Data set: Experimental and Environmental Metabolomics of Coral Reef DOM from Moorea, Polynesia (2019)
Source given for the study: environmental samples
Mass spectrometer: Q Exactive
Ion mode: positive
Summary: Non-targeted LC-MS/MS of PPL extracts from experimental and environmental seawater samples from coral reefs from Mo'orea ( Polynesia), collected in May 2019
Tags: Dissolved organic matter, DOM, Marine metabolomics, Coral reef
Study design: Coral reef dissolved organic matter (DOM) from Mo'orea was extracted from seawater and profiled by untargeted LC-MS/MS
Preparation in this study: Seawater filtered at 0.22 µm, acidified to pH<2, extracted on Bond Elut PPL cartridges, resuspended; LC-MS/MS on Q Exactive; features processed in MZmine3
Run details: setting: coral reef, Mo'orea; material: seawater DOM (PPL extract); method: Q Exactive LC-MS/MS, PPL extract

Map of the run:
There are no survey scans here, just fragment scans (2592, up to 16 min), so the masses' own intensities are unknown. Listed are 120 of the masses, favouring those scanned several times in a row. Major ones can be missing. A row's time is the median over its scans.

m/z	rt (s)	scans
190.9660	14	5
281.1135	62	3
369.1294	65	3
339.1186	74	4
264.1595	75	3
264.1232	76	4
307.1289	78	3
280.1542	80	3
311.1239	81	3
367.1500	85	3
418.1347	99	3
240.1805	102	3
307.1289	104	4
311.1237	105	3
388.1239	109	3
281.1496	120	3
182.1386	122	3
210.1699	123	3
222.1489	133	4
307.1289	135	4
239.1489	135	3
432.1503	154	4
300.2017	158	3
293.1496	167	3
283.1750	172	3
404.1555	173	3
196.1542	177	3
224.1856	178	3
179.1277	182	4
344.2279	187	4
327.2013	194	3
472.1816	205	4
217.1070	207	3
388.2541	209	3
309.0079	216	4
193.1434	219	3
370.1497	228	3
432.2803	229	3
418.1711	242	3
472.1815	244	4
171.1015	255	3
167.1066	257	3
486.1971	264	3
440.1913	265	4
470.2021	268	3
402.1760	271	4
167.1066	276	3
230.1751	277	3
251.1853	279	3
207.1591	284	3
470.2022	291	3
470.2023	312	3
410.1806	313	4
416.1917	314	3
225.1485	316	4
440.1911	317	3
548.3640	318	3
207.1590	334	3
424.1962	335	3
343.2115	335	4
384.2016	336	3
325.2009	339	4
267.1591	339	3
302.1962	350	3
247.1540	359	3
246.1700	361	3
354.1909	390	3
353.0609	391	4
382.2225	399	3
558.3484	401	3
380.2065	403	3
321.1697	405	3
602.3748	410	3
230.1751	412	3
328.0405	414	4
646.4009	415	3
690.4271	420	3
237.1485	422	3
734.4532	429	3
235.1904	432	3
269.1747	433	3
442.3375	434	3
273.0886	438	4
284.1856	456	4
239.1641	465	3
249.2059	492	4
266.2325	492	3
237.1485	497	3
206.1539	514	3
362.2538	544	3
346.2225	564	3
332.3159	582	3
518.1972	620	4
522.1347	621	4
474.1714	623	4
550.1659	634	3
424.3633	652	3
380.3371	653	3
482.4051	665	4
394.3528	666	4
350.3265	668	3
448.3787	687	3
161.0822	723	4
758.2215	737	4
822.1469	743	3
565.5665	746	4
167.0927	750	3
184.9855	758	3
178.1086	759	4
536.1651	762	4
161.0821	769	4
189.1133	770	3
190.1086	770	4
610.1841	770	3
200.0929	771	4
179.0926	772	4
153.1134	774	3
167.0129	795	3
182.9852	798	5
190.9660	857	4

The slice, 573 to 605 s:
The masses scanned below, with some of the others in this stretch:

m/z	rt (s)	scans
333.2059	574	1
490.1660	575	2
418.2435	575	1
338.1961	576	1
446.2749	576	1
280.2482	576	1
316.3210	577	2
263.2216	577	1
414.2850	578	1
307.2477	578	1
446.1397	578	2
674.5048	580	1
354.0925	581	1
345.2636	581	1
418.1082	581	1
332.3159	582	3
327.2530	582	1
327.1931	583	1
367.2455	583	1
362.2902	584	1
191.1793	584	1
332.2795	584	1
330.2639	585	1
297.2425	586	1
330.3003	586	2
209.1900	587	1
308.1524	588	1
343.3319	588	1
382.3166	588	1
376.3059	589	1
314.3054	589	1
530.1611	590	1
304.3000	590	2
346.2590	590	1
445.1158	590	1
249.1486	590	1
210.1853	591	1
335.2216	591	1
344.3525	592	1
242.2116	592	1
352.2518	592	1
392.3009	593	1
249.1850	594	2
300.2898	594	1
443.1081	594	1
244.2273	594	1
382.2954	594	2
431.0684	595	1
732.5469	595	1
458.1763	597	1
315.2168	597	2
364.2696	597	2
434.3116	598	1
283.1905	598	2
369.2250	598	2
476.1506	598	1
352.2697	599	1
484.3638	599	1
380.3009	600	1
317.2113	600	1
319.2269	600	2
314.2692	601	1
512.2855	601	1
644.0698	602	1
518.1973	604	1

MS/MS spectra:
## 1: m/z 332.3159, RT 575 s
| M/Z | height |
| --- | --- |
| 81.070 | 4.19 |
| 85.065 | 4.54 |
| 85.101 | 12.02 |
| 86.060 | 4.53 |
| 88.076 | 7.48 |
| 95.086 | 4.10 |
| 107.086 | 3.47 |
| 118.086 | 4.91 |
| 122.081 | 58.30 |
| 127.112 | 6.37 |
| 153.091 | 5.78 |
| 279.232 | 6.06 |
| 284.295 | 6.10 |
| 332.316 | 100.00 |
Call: Best ion formula, uncertain: C19H42NO3+.
Fragment ions:
  332.316 C19H42NO3+ precursor
  284.295 C18H38NO+
  127.112 C8H15O+
  122.081 C4H12NO3+
  118.086 C5H12NO2+
  107.086 C8H11+
  95.086 C7H11+
  88.076 C4H10NO+
  86.060 C4H8NO+
  85.101 C6H13+
  85.065 C5H9O+
  81.070 C6H9+

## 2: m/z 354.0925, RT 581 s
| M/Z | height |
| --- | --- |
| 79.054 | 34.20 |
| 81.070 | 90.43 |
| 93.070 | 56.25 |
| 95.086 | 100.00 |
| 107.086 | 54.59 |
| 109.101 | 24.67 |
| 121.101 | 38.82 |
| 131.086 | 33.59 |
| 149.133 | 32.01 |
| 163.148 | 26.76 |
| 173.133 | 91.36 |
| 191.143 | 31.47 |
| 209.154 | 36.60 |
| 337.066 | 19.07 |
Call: Tentative formulas, best first: C17H21ClNO3S+, score 0.44. Neutral losses: NH3 to 337.066. Fragments with one fitting formula: 149.133 C11H17+, 131.086 C10H11+, 121.101 C9H13+, 109.101 C8H13+, 107.086 C8H11+, 95.086 C7H11+, 93.070 C7H9+, 81.070 C6H9+, 79.054 C6H7+.

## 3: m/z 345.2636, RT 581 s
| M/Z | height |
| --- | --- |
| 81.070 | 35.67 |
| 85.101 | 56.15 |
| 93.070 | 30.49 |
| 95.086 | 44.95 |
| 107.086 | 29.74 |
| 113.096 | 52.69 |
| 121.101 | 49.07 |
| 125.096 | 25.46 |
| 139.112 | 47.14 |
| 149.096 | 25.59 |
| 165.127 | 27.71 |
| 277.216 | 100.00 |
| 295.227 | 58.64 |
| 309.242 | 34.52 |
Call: Tentatively the lipid FA 18:1;O3 methyl ester (C19H36O5, [M+H]+).
Fragment ions:
  309.242 C19H33O3+
  295.227 C18H31O3+
  277.216 C18H29O2+
  165.127 C11H17O+
  149.096 C10H13O+
  139.112 C9H15O+
  125.096 C8H13O+
  121.101 C9H13+
  113.096 C7H13O+
  107.086 C8H11+
  95.086 C7H11+
  93.070 C7H9+
  85.101 C6H13+
  81.070 C6H9+

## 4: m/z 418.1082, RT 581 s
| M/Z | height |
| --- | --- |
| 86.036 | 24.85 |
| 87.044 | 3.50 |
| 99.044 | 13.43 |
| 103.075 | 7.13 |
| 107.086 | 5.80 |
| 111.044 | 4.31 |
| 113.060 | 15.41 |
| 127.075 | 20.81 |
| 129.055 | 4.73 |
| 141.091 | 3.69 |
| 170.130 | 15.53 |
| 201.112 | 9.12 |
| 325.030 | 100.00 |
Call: Fragments with one fitting formula: 127.075 C7H11O2+, 113.060 C6H9O2+, 107.086 C8H11+, 103.075 C5H11O2+, 99.044 C5H7O2+.

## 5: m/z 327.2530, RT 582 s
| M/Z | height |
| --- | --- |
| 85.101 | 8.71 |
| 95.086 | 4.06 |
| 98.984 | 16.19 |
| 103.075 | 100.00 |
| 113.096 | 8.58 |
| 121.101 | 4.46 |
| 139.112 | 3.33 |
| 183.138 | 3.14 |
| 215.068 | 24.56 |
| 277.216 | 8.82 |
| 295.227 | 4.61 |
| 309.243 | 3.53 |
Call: C19H35O4+; most likely C19H34O4 as [M+H]+. No structure assigned. Class: Fatty Acyls.
Fragment ions:
  295.227 C18H31O3+
  277.216 C18H29O2+
  121.101 C9H13+
  113.096 C7H13O+
  103.075 C5H11O2+
  95.086 C7H11+
  85.101 C6H13+

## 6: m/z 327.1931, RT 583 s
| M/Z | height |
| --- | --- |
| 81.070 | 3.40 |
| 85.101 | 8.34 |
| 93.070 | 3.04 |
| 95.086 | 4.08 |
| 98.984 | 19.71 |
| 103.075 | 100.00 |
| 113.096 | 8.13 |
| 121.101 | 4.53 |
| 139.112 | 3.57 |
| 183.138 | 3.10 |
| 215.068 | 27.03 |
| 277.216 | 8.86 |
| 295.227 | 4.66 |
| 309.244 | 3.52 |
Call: Best ion formula, uncertain: C14H32O6P+.
Fragment ions:
  215.068 C6H16O6P+
  121.101 C9H13+
  113.096 C7H13O+
  103.075 C5H11O2+
  98.984 H4O4P+
  95.086 C7H11+
  85.101 C6H13+

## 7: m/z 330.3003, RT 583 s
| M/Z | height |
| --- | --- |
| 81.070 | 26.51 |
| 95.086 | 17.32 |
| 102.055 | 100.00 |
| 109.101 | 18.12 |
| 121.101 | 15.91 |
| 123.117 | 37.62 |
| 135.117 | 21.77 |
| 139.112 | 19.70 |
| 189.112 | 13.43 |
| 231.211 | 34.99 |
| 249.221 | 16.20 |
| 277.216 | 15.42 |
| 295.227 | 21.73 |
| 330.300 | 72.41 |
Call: Best ion formula, uncertain: C19H40NO3+.
Fragment ions:
  330.300 C19H40NO3+ precursor
  249.221 C17H29O+
  231.211 C17H27+
  139.112 C9H15O+
  135.117 C10H15+
  123.117 C9H15+
  121.101 C9H13+
  109.101 C8H13+
  102.055 C4H8NO2+
  95.086 C7H11+
  81.070 C6H9+

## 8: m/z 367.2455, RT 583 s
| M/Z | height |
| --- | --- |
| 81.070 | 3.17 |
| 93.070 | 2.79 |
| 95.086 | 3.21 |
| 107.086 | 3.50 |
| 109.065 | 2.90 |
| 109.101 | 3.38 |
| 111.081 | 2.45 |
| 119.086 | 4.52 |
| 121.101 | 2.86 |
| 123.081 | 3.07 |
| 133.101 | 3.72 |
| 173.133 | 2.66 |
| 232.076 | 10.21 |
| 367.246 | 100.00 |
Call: Comes out with scan 3, and the two masses fit one molecule, C19H36O5, as [M+H]+ there and [M+Na]+ here. So this ion is probably C19H36NaO5+.
Fragment ions:
  367.246 C19H36NaO5+ precursor
  173.133 C13H17+
  133.101 C10H13+
  123.081 C8H11O+
  121.101 C9H13+
  119.086 C9H11+
  111.081 C7H11O+
  109.101 C8H13+
  109.065 C7H9O+
  107.086 C8H11+
  95.086 C7H11+
  93.070 C7H9+
  81.070 C6H9+

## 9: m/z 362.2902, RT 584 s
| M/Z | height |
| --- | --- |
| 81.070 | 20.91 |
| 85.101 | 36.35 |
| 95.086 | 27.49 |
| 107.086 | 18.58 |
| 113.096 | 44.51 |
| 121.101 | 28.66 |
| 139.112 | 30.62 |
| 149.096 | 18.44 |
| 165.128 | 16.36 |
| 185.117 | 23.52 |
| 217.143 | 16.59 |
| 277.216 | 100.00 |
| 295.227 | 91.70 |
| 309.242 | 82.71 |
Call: Appears at about the same time as scan 3, and the two masses fit one molecule, C19H36O5, as [M+H]+ there and [M+NH4]+ here. Tentatively the lipid FA 18:1;O3 methyl ester (C19H36O5, [M+NH4]+).
Fragment ions:
  309.242 C19H33O3+
  295.227 C18H31O3+
  277.216 C18H29O2+
  217.143 C11H21O4+
  185.117 C10H17O3+
  165.128 C11H17O+
  149.096 C10H13O+
  139.112 C9H15O+
  121.101 C9H13+
  113.096 C7H13O+
  107.086 C8H11+
  95.086 C7H11+
  85.101 C6H13+
  81.070 C6H9+

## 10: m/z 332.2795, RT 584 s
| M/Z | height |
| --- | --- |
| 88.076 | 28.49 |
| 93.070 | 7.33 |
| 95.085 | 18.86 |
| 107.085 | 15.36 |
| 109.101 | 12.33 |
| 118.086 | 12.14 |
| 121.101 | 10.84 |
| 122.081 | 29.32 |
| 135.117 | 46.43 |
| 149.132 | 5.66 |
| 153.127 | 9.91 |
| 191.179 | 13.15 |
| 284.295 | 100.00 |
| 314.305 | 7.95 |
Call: Best ion formula, uncertain: C18H38NO4+.
Fragment ions:
  153.127 C10H17O+
  149.132 C11H17+
  135.117 C10H15+
  121.101 C9H13+
  109.101 C8H13+
  107.085 C8H11+
  95.085 C7H11+
  93.070 C7H9+

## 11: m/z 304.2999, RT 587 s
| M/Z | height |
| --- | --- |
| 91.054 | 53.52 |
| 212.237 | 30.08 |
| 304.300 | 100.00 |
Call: Benzododecinium, CCCCCCCCCCCC[N+](C)(C)Cc1ccccc1 or a close isomer (C21H38N, [M]+). Class: Benzene and substituted derivatives.
Fragment ions:
  304.300 C21H38N+ precursor
  212.237 C14H30N+
  91.054 C7H7+

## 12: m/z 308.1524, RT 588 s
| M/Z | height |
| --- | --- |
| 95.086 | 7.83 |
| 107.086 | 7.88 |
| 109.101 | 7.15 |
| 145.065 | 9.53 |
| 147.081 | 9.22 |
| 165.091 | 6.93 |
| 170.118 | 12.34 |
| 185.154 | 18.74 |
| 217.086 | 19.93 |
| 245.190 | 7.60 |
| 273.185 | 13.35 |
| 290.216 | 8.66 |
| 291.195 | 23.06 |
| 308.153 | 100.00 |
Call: Fragments with one fitting formula: 170.118 C9H16NO2+, 109.101 C8H13+, 107.086 C8H11+, 95.086 C7H11+.

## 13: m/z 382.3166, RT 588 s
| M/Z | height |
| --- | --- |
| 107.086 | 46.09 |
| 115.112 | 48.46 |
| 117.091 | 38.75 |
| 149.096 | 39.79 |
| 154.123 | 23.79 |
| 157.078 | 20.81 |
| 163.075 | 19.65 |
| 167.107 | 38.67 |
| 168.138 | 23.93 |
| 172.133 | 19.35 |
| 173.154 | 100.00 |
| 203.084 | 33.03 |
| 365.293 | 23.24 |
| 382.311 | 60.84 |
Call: Fragments with one fitting formula: 173.154 C10H21O2+, 172.133 C9H18NO2+, 168.138 C10H18NO+, 167.107 C10H15O2+, 154.123 C9H16NO+, 149.096 C10H13O+, 117.091 C6H13O2+, 115.112 C7H15O+, 107.086 C8H11+.

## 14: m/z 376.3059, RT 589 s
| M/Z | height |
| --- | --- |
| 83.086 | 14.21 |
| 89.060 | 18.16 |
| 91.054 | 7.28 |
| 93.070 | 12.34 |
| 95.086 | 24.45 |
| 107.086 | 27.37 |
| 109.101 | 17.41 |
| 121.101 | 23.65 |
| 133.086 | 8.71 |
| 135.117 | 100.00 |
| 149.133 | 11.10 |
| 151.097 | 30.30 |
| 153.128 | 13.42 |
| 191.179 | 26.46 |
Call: C20H42NO5+; most likely C20H38O5 as [M+NH4]+. No structure assigned.
Fragment ions:
  191.179 C14H23+
  153.128 C10H17O+
  151.097 C6H15O4+
  149.133 C11H17+
  135.117 C10H15+
  121.101 C9H13+
  109.101 C8H13+
  107.086 C8H11+
  95.086 C7H11+
  93.070 C7H9+
  91.054 C7H7+
  83.086 C6H11+

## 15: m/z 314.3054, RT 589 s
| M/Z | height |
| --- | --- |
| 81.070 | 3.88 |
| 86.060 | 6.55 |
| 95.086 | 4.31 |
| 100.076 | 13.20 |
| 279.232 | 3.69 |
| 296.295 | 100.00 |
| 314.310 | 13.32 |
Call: Tentatively the lipid SPB 19:1;O2 (C19H39NO2, [M+H]+).
Fragment ions:
  296.295 C19H38NO+
  100.076 C5H10NO+
  95.086 C7H11+
  86.060 C4H8NO+

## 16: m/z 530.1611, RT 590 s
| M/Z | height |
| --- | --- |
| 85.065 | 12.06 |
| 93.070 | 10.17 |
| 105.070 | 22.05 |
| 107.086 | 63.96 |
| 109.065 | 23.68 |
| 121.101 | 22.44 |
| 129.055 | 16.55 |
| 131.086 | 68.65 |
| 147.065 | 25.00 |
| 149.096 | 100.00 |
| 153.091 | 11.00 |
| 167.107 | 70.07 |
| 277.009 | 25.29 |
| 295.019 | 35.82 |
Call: Tentative formulas, best first: C30H25FNO7+, score 0.38. Fragments with one fitting formula: 167.107 C10H15O2+, 153.091 C9H13O2+, 149.096 C10H13O+, 147.065 C6H11O4+, 131.086 C10H11+, 129.055 C6H9O3+, 121.101 C9H13+, 109.065 C7H9O+, 107.086 C8H11+, 105.070 C8H9+, 93.070 C7H9+, 85.065 C5H9O+.

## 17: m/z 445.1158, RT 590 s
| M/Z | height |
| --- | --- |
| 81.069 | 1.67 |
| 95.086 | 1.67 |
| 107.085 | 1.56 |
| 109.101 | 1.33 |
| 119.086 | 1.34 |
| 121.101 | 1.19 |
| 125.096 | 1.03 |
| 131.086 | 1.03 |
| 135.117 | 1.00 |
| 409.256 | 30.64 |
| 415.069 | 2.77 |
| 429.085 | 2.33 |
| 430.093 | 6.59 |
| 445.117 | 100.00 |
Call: Fragments with one fitting formula: 107.085 C8H11+, 95.086 C7H11+.

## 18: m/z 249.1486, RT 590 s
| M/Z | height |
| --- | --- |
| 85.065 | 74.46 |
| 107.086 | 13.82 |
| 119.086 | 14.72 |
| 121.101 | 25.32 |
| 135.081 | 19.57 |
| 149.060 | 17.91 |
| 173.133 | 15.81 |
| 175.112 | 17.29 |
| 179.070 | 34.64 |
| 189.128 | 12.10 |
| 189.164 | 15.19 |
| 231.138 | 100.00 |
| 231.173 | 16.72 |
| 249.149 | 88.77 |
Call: C15H21O3+; most likely C15H20O3 as [M+H]+. No structure assigned.
Fragment ions:
  249.149 C15H21O3+ precursor
  231.138 C15H19O2+
  189.128 C13H17O+
  179.070 C10H11O3+
  175.112 C12H15O+
  173.133 C13H17+
  149.060 C9H9O2+
  135.081 C9H11O+
  121.101 C9H13+
  119.086 C9H11+
  107.086 C8H11+
  85.065 C5H9O+

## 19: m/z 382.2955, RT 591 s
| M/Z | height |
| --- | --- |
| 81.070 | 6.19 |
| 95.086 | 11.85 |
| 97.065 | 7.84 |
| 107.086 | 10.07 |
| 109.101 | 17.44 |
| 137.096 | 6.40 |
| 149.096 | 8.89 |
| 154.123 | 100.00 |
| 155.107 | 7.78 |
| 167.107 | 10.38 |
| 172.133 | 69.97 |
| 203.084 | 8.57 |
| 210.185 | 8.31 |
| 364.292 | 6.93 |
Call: The ion is C22H40NO4+.
Fragment ions:
  210.185 C13H24NO+
  172.133 C9H18NO2+
  167.107 C10H15O2+
  155.107 C9H15O2+
  154.123 C9H16NO+
  149.096 C10H13O+
  137.096 C9H13O+
  109.101 C8H13+
  107.086 C8H11+
  97.065 C6H9O+
  95.086 C7H11+
  81.070 C6H9+

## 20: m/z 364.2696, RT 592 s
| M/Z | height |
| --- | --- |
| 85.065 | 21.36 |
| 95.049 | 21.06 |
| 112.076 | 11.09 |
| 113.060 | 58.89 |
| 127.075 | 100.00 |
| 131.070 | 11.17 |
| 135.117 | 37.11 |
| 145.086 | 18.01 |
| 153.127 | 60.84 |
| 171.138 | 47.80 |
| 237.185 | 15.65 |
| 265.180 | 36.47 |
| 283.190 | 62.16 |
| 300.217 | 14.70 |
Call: C18H38NO6+; most likely C18H34O6 as [M+NH4]+. No structure assigned.
Fragment ions:
  300.217 C16H30NO4+
  283.190 C16H27O4+
  265.180 C16H25O3+
  237.185 C15H25O2+
  171.138 C10H19O2+
  153.127 C10H17O+
  145.086 C7H13O3+
  135.117 C10H15+
  131.070 C6H11O3+
  127.075 C7H11O2+
  113.060 C6H9O2+
  95.049 C6H7O+
  85.065 C5H9O+

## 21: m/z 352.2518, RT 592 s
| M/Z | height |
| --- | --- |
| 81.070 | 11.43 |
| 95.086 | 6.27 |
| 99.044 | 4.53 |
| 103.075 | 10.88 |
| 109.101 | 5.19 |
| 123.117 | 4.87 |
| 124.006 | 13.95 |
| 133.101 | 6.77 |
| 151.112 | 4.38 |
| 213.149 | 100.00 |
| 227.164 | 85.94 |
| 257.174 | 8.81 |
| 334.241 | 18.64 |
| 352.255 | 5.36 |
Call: C17H38NO4S+; most likely C17H37NO4S as [M+H]+. No structure assigned. Some main peaks are unassigned, so the spectrum may be mixed.

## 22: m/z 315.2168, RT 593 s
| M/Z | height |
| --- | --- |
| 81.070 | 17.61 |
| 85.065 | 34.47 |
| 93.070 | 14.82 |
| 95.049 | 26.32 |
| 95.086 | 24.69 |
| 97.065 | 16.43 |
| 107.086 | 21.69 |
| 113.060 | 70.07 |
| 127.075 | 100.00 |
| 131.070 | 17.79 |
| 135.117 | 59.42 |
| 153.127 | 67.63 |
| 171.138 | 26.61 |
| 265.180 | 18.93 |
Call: C17H31O5+; most likely C17H30O5 as [M+H]+. No structure assigned.
Fragment ions:
  265.180 C16H25O3+
  171.138 C10H19O2+
  153.127 C10H17O+
  135.117 C10H15+
  131.070 C6H11O3+
  127.075 C7H11O2+
  113.060 C6H9O2+
  107.086 C8H11+
  97.065 C6H9O+
  95.086 C7H11+
  95.049 C6H7O+
  93.070 C7H9+
  85.065 C5H9O+
  81.070 C6H9+

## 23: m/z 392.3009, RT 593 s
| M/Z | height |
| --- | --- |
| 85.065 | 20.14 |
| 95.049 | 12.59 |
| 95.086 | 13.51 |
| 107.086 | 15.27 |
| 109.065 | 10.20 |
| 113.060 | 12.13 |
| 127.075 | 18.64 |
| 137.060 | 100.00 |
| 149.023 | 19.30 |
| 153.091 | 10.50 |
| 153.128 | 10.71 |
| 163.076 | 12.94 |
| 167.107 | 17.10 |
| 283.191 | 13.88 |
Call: Best ion formula, uncertain: C20H42NO6+.
Fragment ions:
  167.107 C10H15O2+
  163.076 C10H11O2+
  153.128 C10H17O+
  153.091 C9H13O2+
  137.060 C8H9O2+
  127.075 C7H11O2+
  113.060 C6H9O2+
  109.065 C7H9O+
  107.086 C8H11+
  95.086 C7H11+
  95.049 C6H7O+
  85.065 C5H9O+

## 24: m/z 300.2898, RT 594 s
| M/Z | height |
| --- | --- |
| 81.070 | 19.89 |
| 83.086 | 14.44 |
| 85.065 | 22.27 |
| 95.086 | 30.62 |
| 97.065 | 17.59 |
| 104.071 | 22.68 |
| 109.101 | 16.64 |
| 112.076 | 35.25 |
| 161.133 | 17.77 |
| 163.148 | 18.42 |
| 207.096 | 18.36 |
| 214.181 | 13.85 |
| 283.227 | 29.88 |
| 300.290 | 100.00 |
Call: C18H38NO2+; most likely C18H37NO2 as [M+H]+. No structure assigned.
Fragment ions:
  300.290 C18H38NO2+ precursor
  214.181 C12H24NO2+
  163.148 C12H19+
  161.133 C12H17+
  112.076 C6H10NO+
  109.101 C8H13+
  104.071 C4H10NO2+
  97.065 C6H9O+
  95.086 C7H11+
  85.065 C5H9O+
  83.086 C6H11+
  81.070 C6H9+

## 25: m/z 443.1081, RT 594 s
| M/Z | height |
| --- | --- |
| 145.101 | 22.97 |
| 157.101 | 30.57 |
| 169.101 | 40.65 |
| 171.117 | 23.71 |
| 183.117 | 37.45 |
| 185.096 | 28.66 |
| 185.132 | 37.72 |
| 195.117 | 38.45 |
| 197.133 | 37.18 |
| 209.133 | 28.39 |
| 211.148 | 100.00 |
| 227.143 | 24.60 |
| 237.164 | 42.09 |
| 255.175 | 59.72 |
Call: Tentative formulas, best first: C21H24BrN4O2+, score 0.32. Fragments with one fitting formula: 171.117 C13H15+, 169.101 C13H13+, 157.101 C12H13+, 145.101 C11H13+.

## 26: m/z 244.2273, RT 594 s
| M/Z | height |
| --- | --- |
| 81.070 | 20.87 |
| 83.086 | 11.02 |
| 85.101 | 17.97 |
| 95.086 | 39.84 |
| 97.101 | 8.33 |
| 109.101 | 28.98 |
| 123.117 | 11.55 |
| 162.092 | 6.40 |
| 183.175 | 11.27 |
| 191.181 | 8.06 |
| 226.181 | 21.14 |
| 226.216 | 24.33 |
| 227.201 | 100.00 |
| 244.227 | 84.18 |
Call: [M+H]+ of C14H29NO2; probably N-lauroylethanolamine, CCCCCCCCCCCC(=O)NCCO or a near isomer. Class: Organonitrogen compounds.
Fragment ions:
  244.227 C14H30NO2+ precursor
  227.201 C14H27O2+
  226.216 C14H28NO+
  183.175 C12H23O+
  123.117 C9H15+
  109.101 C8H13+
  97.101 C7H13+
  95.086 C7H11+
  85.101 C6H13+
  83.086 C6H11+
  81.070 C6H9+

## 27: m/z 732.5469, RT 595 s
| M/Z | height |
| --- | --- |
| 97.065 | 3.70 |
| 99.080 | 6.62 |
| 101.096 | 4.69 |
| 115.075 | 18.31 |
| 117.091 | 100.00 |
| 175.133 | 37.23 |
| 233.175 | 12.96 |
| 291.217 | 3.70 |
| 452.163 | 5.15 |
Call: Likely PPG (12), CC(O)COC(C)COC(C)COC(C)COC(C)COC(C)COC(C)COC(C)COC(C)COC(C)COC(C)COC(C)CO (C36H74O13, [M+NH4]+). Class: Organooxygen compounds.
Fragment ions:
  233.175 C12H25O4+
  175.133 C9H19O3+
  117.091 C6H13O2+
  115.075 C6H11O2+
  101.096 C6H13O+
  99.080 C6H11O+
Chance of each structure for C36H74O13 [M+NH4]+:
  PPG (12), CC(O)COC(C)COC(C)COC(C)COC(C)COC(C)COC(C)COC(C)COC(C)COC(C)COC(C)COC(C)CO, p=0.89
  other, p=0.11

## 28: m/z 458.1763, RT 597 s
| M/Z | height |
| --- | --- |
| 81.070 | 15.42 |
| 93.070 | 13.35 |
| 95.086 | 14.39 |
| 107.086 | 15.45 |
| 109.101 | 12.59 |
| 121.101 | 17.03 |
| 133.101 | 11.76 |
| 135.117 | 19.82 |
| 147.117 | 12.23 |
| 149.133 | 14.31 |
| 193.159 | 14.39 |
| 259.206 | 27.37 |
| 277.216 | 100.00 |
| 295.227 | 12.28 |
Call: Fragments with one fitting formula: 149.133 C11H17+, 147.117 C11H15+, 135.117 C10H15+, 133.101 C10H13+, 121.101 C9H13+, 109.101 C8H13+, 107.086 C8H11+, 95.086 C7H11+, 93.070 C7H9+, 81.070 C6H9+.

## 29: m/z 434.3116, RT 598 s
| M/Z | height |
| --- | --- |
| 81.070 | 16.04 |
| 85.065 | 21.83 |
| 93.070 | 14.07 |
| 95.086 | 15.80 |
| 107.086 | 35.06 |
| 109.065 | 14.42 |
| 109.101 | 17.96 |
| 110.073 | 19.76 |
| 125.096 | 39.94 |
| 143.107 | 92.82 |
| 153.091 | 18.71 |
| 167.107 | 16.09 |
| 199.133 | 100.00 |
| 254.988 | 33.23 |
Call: C22H44NO7+; most likely C22H40O7 as [M+NH4]+. No structure assigned.
Fragment ions:
  199.133 C11H19O3+
  167.107 C10H15O2+
  153.091 C9H13O2+
  143.107 C8H15O2+
  125.096 C8H13O+
  109.101 C8H13+
  109.065 C7H9O+
  107.086 C8H11+
  95.086 C7H11+
  93.070 C7H9+
  85.065 C5H9O+
  81.070 C6H9+

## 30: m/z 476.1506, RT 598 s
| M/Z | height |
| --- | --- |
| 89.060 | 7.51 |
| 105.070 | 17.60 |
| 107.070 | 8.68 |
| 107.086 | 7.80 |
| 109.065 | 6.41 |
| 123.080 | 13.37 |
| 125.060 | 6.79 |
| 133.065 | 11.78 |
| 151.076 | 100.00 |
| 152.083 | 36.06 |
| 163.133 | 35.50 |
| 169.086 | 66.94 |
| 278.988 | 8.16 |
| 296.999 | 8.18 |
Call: Tentative formulas, best first: C18H26N3O12+, score 0.45; C27H23FNO6+, score 0.16; C30H22NO5+, score 0.12. Fragments with one fitting formula: 169.086 C9H13O3+, 163.133 C8H19O3+, 151.076 C9H11O2+, 125.060 C7H9O2+, 123.080 C8H11O+, 109.065 C7H9O+, 107.086 C8H11+, 107.070 C4H11O3+, 105.070 C8H9+, 89.060 C4H9O2+.

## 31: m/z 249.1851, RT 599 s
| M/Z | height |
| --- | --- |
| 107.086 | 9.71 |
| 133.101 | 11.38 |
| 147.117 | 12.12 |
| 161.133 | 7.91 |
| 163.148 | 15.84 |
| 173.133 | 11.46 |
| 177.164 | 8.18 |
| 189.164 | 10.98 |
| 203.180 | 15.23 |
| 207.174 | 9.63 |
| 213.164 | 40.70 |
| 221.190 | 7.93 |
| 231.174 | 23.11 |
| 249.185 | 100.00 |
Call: C16H25O2+; most likely C16H24O2 as [M+H]+. No structure assigned.
Fragment ions:
  249.185 C16H25O2+ precursor
  231.174 C16H23O+
  221.190 C15H25O+
  213.164 C16H21+
  207.174 C14H23O+
  203.180 C15H23+
  189.164 C14H21+
  177.164 C13H21+
  173.133 C13H17+
  163.148 C12H19+
  161.133 C12H17+
  147.117 C11H15+
  133.101 C10H13+
  107.086 C8H11+

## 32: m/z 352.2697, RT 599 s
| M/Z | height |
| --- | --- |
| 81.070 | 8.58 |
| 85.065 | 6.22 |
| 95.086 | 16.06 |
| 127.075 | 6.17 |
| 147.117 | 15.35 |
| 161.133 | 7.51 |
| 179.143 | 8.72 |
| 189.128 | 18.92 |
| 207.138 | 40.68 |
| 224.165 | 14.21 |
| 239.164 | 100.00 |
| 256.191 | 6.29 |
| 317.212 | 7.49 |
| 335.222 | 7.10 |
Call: Best ion formula, uncertain: C17H38NO6+. Another ion of the same compound would help confirm this.
Fragment ions:
  256.191 C14H26NO3+
  239.164 C14H23O3+
  189.128 C13H17O+
  179.143 C12H19O+
  161.133 C12H17+
  147.117 C11H15+
  127.075 C7H11O2+
  95.086 C7H11+
  85.065 C5H9O+
  81.070 C6H9+

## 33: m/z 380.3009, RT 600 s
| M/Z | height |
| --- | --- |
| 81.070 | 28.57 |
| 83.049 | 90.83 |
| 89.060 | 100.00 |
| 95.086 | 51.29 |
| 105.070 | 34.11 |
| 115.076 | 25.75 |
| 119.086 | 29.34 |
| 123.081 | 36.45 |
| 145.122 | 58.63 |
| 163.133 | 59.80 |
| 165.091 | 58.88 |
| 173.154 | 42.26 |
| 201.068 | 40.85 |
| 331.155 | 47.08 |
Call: The ion is C19H42NO6+. A better scan would help confirm this.
Fragment ions:
  173.154 C10H21O2+
  165.091 C10H13O2+
  163.133 C8H19O3+
  145.122 C8H17O2+
  123.081 C8H11O+
  119.086 C9H11+
  115.076 C6H11O2+
  105.070 C8H9+
  95.086 C7H11+
  89.060 C4H9O2+
  83.049 C5H7O+
  81.070 C6H9+

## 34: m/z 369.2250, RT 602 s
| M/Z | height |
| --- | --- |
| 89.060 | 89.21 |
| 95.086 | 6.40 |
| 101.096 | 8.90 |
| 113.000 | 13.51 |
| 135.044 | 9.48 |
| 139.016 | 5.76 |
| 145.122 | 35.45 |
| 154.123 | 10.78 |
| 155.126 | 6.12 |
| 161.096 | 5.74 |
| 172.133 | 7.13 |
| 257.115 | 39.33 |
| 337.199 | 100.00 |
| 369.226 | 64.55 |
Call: Elutes with scan 20, and the two masses fit one molecule, C18H34O6, as [M+NH4]+ there and [M+Na]+ here. So this ion is probably C18H34NaO6+.
Fragment ions:
  369.226 C18H34NaO6+ precursor
  337.199 C17H30NaO5+
  161.096 C11H13O+
  145.122 C8H17O2+
  135.044 C8H7O2+
  101.096 C6H13O+
  95.086 C7H11+
  89.060 C4H9O2+

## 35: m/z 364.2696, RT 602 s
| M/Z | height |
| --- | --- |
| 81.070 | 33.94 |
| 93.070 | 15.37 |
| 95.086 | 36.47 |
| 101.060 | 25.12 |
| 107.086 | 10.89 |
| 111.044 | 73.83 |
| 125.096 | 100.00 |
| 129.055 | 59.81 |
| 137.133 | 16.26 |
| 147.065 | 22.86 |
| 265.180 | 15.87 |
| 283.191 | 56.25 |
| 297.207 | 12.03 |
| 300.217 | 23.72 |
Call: The ion is C18H38NO6+. Class: Fatty Acyls.
Fragment ions:
  300.217 C16H30NO4+
  297.207 C17H29O4+
  283.191 C16H27O4+
  265.180 C16H25O3+
  147.065 C6H11O4+
  137.133 C10H17+
  129.055 C6H9O3+
  125.096 C8H13O+
  111.044 C6H7O2+
  107.086 C8H11+
  101.060 C5H9O2+
  95.086 C7H11+
  93.070 C7H9+
  81.070 C6H9+

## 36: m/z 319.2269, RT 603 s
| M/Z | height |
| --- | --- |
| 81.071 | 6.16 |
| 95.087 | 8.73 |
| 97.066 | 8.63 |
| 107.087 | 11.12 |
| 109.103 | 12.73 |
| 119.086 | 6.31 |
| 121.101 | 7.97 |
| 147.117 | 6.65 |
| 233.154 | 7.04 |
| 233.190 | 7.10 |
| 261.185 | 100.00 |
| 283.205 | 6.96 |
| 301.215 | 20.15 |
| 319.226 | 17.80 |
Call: The ion is C20H31O3+.
Fragment ions:
  319.226 C20H31O3+ precursor
  283.205 C20H27O+
  261.185 C17H25O2+
  233.190 C16H25O+
  233.154 C15H21O2+
  147.117 C11H15+
  121.101 C9H13+
  119.086 C9H11+

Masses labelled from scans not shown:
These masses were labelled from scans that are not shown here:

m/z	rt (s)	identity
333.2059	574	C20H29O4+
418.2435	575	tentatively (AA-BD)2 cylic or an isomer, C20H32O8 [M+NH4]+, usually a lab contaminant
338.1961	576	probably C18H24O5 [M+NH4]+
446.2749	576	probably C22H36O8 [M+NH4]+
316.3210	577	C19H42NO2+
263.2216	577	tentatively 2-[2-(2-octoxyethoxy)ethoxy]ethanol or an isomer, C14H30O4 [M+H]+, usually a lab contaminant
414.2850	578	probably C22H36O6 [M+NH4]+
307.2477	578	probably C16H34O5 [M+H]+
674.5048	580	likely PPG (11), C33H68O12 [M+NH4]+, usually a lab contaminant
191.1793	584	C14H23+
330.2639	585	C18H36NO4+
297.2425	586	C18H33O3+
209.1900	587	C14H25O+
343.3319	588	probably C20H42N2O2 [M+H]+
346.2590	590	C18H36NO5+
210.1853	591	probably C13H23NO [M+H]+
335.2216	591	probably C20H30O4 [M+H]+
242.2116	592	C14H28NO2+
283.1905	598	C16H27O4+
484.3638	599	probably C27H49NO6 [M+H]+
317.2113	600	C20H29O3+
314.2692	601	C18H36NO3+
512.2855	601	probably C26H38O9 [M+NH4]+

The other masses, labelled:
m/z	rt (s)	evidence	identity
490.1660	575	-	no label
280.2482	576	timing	probably [M+NH4]+ of the molecule that gives 263.2216 (tentatively 2-[2-(2-octoxyethoxy)ethoxy]ethanol or an isomer), usually a lab contaminant
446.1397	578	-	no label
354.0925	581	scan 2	no label
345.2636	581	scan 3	tentatively FA 18:1;O3 methyl ester, C19H36O5 [M+H]+
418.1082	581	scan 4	no label
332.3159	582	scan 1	tentatively C19H42NO3+
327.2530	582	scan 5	probably C19H34O4 [M+H]+
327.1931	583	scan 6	tentatively C14H32O6P+
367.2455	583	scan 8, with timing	probably [M+Na]+ of the molecule that gives 345.2636 (tentatively FA 18:1;O3 methyl ester)
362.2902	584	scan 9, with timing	probably [M+NH4]+ of the molecule that gives 345.2636 (tentatively FA 18:1;O3 methyl ester)
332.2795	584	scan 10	tentatively C18H38NO4+
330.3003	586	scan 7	tentatively C19H40NO3+
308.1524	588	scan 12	no label
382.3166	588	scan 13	no label
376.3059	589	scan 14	probably C20H38O5 [M+NH4]+
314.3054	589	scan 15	tentatively SPB 19:1;O2, C19H39NO2 [M+H]+
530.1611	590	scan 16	no label
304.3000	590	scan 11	Benzododecinium or an isomer, C21H38N [M]+, usually a lab contaminant
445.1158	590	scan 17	no label
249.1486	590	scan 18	probably C15H20O3 [M+H]+
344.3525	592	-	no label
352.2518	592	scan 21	probably C17H37NO4S [M+H]+ (the spectrum may be mixed)
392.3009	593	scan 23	tentatively C20H42NO6+
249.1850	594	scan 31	probably C16H24O2 [M+H]+
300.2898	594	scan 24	probably C18H37NO2 [M+H]+
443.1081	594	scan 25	no label
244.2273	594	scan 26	likely N-lauroylethanolamine or an isomer, C14H29NO2 [M+H]+
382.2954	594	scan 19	C22H40NO4+
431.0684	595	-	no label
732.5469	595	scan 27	likely PPG (12), C36H74O13 [M+NH4]+, usually a lab contaminant
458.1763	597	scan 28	no label
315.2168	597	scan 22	probably C17H30O5 [M+H]+
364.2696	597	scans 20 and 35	probably C18H34O6 [M+NH4]+
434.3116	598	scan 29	probably C22H40O7 [M+NH4]+
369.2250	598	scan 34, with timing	probably [M+Na]+ of the molecule that gives 364.2696 (C18H34O6)
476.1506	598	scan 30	no label
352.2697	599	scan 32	tentatively C17H38NO6+
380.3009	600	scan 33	probably C19H42NO6+
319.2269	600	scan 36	C20H31O3+
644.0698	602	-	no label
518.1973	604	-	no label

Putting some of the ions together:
- At 577 s, 2 masses probably come from one molecule, tentatively 2-[2-(2-octoxyethoxy)ethoxy]ethanol or an isomer (C14H30O4), usually a lab contaminant: 263.2216 [M+H]+ and 280.2482 [M+NH4]+.
- At 581 s, 3 masses probably come from one molecule, tentatively FA 18:1;O3 methyl ester (C19H36O5): 345.2636 [M+H]+, 367.2455 [M+Na]+ and 362.2902 [M+NH4]+.
- At 597 s, 2 masses probably come from one molecule, C18H34O6: 364.2696 [M+NH4]+ and 369.2250 [M+Na]+.